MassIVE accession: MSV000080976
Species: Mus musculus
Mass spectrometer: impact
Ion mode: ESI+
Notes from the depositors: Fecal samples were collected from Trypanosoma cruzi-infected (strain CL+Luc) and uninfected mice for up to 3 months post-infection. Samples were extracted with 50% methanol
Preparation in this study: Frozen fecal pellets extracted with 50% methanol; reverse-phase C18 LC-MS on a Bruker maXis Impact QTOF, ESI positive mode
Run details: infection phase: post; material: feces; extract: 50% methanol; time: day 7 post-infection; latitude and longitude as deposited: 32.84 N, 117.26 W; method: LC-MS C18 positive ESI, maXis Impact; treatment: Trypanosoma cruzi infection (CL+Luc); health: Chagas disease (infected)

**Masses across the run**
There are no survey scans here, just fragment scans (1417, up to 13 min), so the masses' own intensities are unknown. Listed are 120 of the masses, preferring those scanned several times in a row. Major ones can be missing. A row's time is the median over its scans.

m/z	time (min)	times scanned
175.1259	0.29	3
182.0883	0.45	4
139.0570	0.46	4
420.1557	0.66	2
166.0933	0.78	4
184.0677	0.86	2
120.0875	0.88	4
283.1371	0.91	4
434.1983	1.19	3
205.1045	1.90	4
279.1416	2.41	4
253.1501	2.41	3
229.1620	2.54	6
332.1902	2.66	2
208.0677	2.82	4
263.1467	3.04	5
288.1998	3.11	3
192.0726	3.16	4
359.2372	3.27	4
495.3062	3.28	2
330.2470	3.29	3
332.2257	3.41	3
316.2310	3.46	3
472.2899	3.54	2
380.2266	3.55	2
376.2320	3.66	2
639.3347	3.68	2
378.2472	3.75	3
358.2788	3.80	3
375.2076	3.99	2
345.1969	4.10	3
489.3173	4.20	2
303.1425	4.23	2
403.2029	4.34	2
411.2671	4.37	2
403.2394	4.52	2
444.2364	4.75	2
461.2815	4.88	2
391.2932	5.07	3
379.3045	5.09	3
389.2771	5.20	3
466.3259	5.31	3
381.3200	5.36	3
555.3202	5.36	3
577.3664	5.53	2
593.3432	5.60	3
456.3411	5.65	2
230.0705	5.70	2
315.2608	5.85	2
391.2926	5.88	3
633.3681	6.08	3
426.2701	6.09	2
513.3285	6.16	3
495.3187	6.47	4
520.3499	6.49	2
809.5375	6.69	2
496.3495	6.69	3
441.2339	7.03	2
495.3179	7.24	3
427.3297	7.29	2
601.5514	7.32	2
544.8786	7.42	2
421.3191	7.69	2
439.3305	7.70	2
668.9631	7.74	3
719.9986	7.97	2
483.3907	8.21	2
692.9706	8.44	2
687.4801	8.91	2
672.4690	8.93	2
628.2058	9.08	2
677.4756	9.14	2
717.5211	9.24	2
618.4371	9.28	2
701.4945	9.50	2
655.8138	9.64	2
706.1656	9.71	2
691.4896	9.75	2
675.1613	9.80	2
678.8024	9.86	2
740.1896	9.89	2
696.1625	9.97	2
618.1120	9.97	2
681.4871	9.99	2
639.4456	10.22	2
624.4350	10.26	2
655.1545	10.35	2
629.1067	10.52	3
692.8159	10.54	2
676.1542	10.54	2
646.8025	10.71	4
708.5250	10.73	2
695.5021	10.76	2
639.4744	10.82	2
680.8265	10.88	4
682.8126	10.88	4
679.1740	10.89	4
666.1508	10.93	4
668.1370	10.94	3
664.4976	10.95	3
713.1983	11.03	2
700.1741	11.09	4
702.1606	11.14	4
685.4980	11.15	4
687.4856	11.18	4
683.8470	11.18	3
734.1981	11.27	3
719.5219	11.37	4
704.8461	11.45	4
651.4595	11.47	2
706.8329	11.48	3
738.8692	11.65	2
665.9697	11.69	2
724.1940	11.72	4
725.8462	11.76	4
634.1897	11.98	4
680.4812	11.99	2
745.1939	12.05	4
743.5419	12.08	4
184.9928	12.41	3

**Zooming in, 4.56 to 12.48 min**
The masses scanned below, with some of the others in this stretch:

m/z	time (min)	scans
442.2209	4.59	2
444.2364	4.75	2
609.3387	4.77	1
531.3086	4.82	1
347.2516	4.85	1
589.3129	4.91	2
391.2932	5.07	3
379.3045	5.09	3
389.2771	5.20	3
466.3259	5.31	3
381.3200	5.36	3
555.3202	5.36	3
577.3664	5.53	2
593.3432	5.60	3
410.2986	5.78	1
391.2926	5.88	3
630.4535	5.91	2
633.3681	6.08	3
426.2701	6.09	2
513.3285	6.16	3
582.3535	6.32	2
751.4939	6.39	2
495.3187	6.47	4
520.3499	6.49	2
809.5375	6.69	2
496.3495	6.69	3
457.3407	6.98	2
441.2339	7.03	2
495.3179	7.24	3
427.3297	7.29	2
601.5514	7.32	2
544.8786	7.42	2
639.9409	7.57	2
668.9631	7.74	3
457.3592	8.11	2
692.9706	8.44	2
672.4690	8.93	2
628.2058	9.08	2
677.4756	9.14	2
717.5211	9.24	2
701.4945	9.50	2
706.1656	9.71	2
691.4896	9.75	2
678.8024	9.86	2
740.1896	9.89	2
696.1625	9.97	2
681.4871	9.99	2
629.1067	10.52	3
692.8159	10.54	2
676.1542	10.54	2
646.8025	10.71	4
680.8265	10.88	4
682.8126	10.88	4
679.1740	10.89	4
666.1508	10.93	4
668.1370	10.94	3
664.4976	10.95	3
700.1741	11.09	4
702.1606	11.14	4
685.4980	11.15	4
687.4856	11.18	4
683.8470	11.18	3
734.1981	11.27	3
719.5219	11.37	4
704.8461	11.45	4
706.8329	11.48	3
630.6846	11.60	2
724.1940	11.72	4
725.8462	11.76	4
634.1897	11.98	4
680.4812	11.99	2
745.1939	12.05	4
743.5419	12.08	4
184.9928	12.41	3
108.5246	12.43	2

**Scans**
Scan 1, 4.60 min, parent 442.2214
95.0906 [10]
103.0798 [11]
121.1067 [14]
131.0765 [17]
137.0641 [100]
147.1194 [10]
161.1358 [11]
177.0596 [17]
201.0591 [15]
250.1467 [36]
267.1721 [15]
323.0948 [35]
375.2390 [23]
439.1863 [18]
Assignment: No confident match or formula.

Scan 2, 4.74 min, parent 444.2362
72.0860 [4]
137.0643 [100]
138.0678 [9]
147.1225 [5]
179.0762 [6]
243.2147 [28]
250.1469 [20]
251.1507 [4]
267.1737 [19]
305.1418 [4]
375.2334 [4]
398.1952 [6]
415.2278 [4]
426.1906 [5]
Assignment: Best ion formula, uncertain: C20H34N3O8+. This spectrum alone may not be enough to confirm it.

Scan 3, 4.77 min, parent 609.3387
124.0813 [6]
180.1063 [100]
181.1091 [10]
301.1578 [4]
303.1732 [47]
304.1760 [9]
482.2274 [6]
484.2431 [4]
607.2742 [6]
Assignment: Assigned ions: 484.2431 C26H34N3O6+, 482.2274 C26H32N3O6+, 303.1732 C17H23N2O3+. Likely formula C33H44N4O7 ([M+H]+, ion C33H45N4O7+).

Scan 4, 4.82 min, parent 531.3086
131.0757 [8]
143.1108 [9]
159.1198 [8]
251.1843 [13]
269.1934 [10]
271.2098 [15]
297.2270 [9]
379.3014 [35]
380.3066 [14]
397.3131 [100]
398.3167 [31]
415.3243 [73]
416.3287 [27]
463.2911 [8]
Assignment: Best ion formula, uncertain: C27H48O8P+. This scan alone may not settle the call.

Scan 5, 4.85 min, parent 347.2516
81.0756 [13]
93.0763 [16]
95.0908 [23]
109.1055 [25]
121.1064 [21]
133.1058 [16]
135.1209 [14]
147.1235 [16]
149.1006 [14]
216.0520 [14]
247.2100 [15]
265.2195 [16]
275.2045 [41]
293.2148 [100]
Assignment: Low-mass fragments fit 147.1235 C5H15N4O+.

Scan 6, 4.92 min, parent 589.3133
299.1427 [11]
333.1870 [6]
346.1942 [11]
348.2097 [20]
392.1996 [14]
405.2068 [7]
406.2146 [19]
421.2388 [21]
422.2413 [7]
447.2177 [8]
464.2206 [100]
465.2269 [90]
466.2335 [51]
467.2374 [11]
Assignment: Candidate ion formulas, none certain: C31H45N2O9+, score 0.11.

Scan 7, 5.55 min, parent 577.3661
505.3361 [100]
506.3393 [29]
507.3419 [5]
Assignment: Candidate ion formulas, none certain: C33H54O6P+, score 0.13.

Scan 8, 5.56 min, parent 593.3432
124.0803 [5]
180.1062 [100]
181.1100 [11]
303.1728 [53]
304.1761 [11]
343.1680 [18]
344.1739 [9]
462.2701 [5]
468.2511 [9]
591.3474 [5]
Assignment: Ion formula C33H45N4O6+; adduct and structure open.

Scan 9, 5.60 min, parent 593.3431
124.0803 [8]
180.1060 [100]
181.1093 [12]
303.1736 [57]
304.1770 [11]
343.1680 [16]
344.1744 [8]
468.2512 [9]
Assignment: Ion formula C33H45N4O6+; adduct and structure open.

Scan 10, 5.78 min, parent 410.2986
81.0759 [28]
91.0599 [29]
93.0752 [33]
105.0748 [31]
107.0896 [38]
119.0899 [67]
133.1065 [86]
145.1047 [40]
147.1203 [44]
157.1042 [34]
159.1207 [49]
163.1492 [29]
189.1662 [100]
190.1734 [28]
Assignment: Low-mass fragments fit 163.1492 C12H19+.

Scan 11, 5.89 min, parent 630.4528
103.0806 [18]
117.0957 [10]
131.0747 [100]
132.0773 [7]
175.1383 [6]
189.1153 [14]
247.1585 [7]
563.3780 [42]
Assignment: Ion formula C30H64NO12+; adduct and structure open.

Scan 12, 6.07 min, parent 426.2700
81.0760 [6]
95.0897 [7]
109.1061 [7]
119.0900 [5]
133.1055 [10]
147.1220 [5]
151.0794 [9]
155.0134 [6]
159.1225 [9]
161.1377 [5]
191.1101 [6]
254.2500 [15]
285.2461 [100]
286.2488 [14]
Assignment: Best ion formula, uncertain: C26H36NO4+. This scan alone may not settle the call.

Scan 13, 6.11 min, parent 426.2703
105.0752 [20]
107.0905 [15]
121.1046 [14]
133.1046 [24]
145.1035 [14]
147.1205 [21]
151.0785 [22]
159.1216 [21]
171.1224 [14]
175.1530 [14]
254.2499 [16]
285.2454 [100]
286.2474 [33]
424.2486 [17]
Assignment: Best ion formula, uncertain: C26H36NO4+. This scan alone may not settle the call. Much of the strong signal is not assigned to this ion.

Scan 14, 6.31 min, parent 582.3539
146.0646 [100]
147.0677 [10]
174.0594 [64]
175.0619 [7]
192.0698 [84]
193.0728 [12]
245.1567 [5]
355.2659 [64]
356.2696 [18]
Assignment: Best ion formula, uncertain: C30H50N3O6S+. The selected precursor is its M+2 isotope peak.

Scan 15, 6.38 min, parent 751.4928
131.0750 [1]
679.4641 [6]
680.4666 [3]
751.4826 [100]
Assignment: Best ion formula, uncertain: C36H72NaO14+. This ion alone may not settle the call.

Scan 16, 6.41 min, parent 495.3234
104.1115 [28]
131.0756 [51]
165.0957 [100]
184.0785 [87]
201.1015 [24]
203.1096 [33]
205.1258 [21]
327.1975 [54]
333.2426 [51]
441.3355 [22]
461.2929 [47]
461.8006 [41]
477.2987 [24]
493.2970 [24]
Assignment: Best ion formula, uncertain: C23H48N2O7P+. This ion alone may not settle the call.

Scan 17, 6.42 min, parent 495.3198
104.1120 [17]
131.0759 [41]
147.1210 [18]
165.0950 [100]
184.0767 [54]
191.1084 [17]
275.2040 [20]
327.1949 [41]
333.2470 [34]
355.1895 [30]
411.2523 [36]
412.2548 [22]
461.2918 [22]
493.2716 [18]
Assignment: Best ion formula, uncertain: C23H48N2O7P+. This ion alone may not settle the call.

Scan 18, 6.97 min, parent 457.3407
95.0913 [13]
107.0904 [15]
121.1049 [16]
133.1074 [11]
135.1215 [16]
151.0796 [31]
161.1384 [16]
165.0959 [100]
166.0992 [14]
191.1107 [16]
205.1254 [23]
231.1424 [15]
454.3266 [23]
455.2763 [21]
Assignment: Not annotated.

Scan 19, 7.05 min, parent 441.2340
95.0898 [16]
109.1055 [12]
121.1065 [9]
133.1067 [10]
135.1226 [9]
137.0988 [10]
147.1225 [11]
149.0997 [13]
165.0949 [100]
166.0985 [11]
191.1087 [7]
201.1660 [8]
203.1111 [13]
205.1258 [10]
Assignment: Candidate ion formulas, none certain: C23H37O6S+, score 0.15.

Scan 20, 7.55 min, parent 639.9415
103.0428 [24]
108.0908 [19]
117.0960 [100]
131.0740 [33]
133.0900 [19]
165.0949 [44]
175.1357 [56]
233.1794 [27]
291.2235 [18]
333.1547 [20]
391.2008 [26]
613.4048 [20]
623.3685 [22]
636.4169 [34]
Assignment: No annotation.

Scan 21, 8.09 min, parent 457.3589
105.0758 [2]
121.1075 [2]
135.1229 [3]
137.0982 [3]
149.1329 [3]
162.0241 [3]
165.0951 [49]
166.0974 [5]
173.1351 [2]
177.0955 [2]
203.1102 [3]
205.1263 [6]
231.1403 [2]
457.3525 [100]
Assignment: Best ion formula, uncertain: C26H49O6+. This scan alone may not settle the call.

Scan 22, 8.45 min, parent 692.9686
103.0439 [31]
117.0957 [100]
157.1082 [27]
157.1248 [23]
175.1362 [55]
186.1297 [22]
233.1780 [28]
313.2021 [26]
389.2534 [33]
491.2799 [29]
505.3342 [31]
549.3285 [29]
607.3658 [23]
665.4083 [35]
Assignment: Low-mass fragments fit 157.1248 C9H17O2+.

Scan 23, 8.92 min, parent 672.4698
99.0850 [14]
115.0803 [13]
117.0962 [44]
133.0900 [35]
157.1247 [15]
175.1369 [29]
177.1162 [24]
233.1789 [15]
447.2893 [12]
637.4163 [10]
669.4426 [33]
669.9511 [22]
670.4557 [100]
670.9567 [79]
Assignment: Low-mass fragments fit 157.1247 C9H17O2+.

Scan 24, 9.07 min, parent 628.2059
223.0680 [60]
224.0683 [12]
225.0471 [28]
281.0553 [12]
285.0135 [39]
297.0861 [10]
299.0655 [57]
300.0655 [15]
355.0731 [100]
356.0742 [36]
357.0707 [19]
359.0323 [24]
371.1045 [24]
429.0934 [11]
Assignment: Likely siloxane background ion. This scan alone may not settle the call.

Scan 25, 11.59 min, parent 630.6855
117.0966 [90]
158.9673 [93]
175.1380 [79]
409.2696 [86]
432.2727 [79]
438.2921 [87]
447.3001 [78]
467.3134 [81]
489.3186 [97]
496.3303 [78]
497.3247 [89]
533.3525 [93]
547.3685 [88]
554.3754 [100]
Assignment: Likely inorganic or metal-containing ion. This scan alone may not settle the call.

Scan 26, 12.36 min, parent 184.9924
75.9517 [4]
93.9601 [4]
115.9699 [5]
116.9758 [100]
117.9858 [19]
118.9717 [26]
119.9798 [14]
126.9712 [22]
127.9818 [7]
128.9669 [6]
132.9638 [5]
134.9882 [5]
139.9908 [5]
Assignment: Likely inorganic or metal-containing ion.

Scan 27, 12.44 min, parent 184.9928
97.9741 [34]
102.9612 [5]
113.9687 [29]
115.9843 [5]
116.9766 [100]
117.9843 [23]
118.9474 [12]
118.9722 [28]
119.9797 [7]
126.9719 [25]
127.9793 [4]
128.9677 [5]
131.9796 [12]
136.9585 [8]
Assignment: Likely inorganic or metal-containing ion.

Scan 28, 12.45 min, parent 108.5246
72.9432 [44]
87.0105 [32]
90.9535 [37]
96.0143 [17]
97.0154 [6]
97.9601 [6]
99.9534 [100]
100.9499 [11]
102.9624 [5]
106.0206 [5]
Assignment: Likely inorganic or metal-containing ion.

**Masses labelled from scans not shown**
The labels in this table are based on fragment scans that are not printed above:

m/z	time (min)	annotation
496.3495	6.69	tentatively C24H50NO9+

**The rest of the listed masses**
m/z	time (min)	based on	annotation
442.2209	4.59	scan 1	no label
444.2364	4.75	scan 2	tentatively C20H34N3O8+
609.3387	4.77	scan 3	probably C33H44N4O7 [M+H]+
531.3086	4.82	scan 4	tentatively C27H48O8P+
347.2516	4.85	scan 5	no label
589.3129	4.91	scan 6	no label
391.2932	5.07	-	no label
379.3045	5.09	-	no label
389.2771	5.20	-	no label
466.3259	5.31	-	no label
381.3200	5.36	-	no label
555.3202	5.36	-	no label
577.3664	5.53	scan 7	no label
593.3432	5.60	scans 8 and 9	probably C33H45N4O6+
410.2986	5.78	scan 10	no label
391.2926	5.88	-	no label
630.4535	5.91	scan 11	C30H64NO12+
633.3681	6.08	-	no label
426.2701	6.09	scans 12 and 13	tentatively C26H36NO4+
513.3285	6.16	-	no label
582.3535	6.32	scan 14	perhaps an isotope peak of C30H50N3O6S+
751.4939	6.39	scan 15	tentatively C36H72NaO14+
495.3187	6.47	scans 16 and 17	tentatively C23H48N2O7P+
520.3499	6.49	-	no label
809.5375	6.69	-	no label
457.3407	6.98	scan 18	no label
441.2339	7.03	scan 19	no label
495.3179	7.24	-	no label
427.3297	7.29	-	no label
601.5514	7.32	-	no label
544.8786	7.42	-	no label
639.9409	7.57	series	probably a PEG-type polymer or detergent, in a series 44.026 Da apart in neutral mass
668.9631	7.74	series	probably a PEG-type polymer or detergent, in a series 44.026 Da apart in neutral mass
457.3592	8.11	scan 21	tentatively C26H49O6+
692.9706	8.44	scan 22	no label
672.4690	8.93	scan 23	no label
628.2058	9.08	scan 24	probably a siloxane background ion
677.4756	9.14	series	probably a PEG-type polymer or detergent, in a series 44.026 Da apart in neutral mass
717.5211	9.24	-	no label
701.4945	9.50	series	probably a PEG-type polymer or detergent, in a series 44.026 Da apart in neutral mass
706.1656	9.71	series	probably a PEG-type polymer or detergent, in a series 44.026 Da apart in neutral mass
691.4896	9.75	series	probably a PEG-type polymer or detergent, in a series 44.026 Da apart in neutral mass
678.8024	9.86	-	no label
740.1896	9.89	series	probably a PEG-type polymer or detergent, in a series 44.026 Da apart in neutral mass
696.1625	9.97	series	probably a PEG-type polymer or detergent, in a series 44.026 Da apart in neutral mass
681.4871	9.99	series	probably a PEG-type polymer or detergent, in a series 44.026 Da apart in neutral mass
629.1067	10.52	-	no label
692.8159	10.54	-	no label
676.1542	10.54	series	probably a PEG-type polymer or detergent, in a series 44.026 Da apart in neutral mass
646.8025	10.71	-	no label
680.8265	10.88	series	probably a PEG-type polymer or detergent, in a series 44.026 Da apart in neutral mass
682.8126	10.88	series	probably a PEG-type polymer or detergent, in a series 44.026 Da apart in neutral mass
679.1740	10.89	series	probably a PEG-type polymer or detergent, in a series 44.026 Da apart in neutral mass
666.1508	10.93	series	probably a PEG-type polymer or detergent, in a series 44.026 Da apart in neutral mass
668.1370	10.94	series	probably a PEG-type polymer or detergent, in a series 44.026 Da apart in neutral mass
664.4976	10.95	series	probably a PEG-type polymer or detergent, in a series 44.026 Da apart in neutral mass
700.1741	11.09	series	probably a PEG-type polymer or detergent, in a series 44.026 Da apart in neutral mass
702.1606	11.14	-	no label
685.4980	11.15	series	probably a PEG-type polymer or detergent, in a series 44.026 Da apart in neutral mass
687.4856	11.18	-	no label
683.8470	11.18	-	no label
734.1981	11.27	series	probably a PEG-type polymer or detergent, in a series 44.026 Da apart in neutral mass
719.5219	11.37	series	probably a PEG-type polymer or detergent, in a series 44.026 Da apart in neutral mass
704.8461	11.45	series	probably a PEG-type polymer or detergent, in a series 44.026 Da apart in neutral mass
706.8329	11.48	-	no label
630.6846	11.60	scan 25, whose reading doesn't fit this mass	no label
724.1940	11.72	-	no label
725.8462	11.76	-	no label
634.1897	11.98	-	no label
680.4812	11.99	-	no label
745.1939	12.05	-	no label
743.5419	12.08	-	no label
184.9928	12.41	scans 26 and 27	probably an inorganic or metal-containing ion
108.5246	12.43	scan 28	probably an inorganic or metal-containing ion